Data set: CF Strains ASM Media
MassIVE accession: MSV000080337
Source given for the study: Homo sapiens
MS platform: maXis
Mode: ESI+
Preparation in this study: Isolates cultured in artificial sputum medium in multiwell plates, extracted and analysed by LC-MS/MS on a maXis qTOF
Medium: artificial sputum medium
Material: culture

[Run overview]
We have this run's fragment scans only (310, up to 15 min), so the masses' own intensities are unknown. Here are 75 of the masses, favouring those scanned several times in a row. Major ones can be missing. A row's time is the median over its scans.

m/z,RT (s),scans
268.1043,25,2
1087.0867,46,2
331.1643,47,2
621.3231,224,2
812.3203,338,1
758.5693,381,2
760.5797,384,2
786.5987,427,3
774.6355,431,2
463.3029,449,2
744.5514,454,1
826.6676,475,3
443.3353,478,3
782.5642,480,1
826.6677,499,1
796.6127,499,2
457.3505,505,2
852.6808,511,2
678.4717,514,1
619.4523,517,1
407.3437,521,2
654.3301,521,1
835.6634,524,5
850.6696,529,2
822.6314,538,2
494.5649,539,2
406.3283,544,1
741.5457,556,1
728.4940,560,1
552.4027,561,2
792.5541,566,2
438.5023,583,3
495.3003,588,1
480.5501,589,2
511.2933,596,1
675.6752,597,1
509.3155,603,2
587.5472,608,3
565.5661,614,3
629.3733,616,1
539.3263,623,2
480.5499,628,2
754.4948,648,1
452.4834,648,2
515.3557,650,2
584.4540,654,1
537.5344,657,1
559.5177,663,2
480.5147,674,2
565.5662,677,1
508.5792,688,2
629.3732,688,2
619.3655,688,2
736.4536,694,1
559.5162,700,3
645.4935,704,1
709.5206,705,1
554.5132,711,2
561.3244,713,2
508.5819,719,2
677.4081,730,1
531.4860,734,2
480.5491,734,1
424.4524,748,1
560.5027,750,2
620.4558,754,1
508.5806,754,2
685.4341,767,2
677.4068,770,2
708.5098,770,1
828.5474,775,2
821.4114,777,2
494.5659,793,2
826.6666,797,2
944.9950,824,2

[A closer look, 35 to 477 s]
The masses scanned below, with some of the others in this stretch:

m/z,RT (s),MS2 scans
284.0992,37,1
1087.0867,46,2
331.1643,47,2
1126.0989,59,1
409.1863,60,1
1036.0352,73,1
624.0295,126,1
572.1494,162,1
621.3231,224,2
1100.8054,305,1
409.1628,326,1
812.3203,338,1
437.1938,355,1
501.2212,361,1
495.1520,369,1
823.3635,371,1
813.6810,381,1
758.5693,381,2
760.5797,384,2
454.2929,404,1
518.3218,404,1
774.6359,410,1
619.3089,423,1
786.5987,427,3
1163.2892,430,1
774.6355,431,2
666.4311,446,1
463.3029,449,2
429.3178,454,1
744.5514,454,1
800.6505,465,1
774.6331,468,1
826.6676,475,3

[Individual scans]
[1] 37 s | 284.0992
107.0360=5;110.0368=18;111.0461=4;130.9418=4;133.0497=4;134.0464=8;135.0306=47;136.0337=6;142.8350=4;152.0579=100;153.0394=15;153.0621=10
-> C10H14N5O5+; most likely C10H13N5O5 as [M+H]+. No structure assigned. Likely class: Purine nucleosides.
Possible structures for C10H13N5O5 [M+H]+ (probability):
- Guanosine, Nc1nc2c(ncn2C2OC(CO)C(O)C2O)c(=O)[nH]1: 0.42
- something else: 0.58

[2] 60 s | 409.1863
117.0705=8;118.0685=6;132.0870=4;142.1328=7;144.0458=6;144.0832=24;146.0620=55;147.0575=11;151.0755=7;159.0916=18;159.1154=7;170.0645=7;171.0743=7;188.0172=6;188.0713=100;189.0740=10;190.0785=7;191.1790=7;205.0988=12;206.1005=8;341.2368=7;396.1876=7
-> Fragments: 205.0988 C11H13N2O2+, 188.0713 C11H10NO2+, 159.0916 C10H11N2+. Ion formula C22H25N4O4+; adduct and structure open. Likely class: Indoles and derivatives.

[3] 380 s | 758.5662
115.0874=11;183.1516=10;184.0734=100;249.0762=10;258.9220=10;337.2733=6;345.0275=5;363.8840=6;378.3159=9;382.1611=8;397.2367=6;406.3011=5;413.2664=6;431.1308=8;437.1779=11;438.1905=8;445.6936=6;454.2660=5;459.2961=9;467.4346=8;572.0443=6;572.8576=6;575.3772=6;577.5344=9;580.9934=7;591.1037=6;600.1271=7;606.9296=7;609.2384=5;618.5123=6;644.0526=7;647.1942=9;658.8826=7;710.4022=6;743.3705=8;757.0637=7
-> Fragments are those of a phosphatidylcholine. Mass fits PC 34:2, C42H80NO8P, as [M+H]+.

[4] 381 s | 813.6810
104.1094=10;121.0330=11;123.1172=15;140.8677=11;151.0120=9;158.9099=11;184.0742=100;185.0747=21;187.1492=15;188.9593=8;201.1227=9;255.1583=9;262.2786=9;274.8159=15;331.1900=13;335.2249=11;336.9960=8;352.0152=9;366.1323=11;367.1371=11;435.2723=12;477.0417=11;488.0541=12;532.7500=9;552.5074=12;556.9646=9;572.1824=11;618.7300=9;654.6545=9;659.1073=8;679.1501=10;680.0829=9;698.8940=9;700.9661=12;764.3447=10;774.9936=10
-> sphingomyelin; SM 42:2;O2; C47H93N2O6P; [M+H]+. Sum composition; the individual chains are not resolved.

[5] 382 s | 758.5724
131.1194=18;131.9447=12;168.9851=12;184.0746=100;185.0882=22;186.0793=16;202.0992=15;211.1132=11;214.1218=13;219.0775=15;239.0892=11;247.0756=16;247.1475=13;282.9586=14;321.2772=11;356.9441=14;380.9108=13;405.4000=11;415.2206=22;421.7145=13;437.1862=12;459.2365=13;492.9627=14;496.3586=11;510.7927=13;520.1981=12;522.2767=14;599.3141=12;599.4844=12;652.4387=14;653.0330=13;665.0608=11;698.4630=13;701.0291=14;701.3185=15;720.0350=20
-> Fragments: 247.0756 C17H11O2+, 219.0775 C9H16O4P+. Fragments are those of a phosphatidylcholine. Mass fits PC 34:2, C42H80NO8P, as [M+H]+.

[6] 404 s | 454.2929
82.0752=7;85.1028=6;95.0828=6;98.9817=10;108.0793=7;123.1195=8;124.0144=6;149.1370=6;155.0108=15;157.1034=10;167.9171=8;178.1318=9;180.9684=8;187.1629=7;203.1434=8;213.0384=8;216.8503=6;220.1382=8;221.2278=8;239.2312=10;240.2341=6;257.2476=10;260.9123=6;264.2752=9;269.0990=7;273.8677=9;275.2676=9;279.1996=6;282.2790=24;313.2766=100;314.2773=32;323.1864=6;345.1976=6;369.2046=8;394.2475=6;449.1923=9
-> Assigned ions: 282.2790 C18H36NO+, 257.2476 C16H33O2+, 155.0108 C3H8O5P+. [M+H]+ of LPE 16:0, C21H44NO7P (rule-based lipid annotation).

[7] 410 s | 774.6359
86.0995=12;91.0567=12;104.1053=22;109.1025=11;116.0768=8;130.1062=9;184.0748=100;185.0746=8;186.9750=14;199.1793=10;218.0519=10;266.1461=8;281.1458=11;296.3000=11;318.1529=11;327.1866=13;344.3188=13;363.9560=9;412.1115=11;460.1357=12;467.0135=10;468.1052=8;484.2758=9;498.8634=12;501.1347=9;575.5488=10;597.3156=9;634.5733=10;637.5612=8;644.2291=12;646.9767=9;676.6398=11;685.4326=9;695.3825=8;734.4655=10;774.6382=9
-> ether phosphatidylcholine; PC O-36:1; C44H88NO7P; [M+H]+.

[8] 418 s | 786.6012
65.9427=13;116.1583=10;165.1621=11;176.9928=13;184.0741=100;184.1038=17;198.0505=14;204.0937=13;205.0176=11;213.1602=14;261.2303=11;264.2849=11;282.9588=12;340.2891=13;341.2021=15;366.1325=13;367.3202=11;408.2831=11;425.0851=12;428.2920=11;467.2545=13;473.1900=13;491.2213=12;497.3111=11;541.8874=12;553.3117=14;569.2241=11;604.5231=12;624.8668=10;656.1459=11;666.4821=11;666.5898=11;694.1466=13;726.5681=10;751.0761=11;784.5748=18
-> Lipid: PC 36:2 (C44H84NO8P, [M+H]+).

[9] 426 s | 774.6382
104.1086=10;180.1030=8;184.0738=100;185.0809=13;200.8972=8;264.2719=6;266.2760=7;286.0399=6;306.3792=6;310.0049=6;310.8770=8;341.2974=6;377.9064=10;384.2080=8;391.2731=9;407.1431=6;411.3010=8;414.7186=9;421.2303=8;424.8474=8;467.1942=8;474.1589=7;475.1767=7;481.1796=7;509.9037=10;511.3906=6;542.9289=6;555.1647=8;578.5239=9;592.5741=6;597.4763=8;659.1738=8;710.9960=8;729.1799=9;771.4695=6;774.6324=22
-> Fragments: 578.5239 C33H73NO4P+, 185.0809 C9H13O4+, 184.0738 C5H15NO4P+. Level 3: PC O-36:1 | C44H88NO7P | [M+H]+.

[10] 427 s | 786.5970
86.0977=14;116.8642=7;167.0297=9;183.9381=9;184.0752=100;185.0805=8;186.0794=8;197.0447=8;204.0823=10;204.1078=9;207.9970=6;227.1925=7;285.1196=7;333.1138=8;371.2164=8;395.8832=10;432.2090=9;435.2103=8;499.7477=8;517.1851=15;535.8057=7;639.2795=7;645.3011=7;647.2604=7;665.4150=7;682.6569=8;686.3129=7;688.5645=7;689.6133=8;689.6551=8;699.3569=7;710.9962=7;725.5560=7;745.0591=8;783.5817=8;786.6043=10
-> Lipid: PC 36:2 (C44H84NO8P, [M+H]+).

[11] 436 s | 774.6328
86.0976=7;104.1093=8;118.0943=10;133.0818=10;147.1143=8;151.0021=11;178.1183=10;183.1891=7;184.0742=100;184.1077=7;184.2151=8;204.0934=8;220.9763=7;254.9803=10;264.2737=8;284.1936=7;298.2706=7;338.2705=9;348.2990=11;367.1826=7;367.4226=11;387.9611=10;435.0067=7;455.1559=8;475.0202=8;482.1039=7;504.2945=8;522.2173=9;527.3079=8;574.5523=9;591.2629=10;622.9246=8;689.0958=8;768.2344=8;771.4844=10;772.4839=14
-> Tentatively the lipid PC O-36:1 (C44H88NO7P, [M+H]+).

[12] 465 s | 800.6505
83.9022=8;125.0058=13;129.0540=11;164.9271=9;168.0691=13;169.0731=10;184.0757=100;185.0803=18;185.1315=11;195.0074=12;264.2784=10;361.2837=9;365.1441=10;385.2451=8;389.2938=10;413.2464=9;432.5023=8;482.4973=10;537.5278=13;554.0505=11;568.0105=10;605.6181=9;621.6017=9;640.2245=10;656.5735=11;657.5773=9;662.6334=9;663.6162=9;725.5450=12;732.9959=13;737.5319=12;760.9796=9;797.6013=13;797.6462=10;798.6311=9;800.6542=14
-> Fragments: 537.5278 C35H69O3+, 185.1315 C14H17+, 184.0757 C12H10NO+, 129.0540 C6H9O3+. Tentatively the lipid PC O-38:2 (C46H91NO7P, [M]+).

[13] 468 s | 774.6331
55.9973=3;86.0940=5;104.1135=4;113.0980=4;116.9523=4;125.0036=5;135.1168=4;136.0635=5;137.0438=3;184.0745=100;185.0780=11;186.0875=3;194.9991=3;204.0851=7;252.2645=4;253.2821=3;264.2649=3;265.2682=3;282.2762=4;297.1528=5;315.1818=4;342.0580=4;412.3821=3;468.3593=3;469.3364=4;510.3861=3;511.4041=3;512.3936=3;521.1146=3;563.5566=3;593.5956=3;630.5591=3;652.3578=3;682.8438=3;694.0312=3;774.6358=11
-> [M+H]+ of PC O-36:1, C44H88NO7P (rule-based lipid annotation).

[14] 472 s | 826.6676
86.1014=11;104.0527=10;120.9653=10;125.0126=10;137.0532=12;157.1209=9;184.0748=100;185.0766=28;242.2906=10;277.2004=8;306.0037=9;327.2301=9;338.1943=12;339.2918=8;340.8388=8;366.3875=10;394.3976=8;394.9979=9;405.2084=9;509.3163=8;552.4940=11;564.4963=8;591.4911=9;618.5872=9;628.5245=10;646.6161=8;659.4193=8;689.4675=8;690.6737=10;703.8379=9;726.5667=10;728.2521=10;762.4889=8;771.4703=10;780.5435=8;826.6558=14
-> Fragment formulas: 646.6161 C42H80NO3+, 591.4911 C37H68O3P+, 564.4963 C35H66NO4+. Level 3: PC O-40:3 | C48H92NO7P | [M+H]+.

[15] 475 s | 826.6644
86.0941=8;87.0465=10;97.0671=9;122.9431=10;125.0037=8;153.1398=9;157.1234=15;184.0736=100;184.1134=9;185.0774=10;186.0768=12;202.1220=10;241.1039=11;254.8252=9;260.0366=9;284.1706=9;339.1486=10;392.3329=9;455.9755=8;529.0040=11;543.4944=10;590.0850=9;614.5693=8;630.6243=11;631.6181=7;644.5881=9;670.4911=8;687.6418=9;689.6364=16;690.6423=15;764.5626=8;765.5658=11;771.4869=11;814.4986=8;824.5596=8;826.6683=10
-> ether phosphatidylcholine; PC O-40:3; C48H92NO7P; [M+H]+. Only the total of carbons and double bonds is known.

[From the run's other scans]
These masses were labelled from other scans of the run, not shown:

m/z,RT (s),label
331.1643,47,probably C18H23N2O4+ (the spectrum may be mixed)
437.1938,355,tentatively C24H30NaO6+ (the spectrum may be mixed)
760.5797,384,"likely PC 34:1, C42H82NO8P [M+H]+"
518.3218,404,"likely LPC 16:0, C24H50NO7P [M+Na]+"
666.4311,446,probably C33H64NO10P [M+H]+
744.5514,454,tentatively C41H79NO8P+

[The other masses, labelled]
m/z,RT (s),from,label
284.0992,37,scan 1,probably C10H13N5O5 [M+H]+
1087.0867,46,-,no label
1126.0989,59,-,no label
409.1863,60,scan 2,C22H25N4O4+
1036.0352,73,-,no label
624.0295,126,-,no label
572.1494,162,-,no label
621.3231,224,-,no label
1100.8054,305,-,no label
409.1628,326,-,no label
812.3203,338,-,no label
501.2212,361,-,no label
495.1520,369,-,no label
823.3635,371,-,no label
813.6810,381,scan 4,"SM 42:2;O2, C47H93N2O6P [M+H]+"
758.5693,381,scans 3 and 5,"PC 34:2, C42H80NO8P [M+H]+"
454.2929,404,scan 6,"LPE 16:0, C21H44NO7P [M+H]+"
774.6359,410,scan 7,"PC O-36:1, C44H88NO7P [M+H]+"
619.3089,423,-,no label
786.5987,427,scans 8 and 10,"PC 36:2, C44H84NO8P [M+H]+"
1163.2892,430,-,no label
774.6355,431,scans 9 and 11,"PC O-36:1, C44H88NO7P [M+H]+"
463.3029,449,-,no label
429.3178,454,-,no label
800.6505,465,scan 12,"tentatively PC O-38:2, C46H91NO7P [M]+"
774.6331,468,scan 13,"PC O-36:1, C44H88NO7P [M+H]+"
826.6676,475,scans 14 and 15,"PC O-40:3, C48H92NO7P [M+H]+"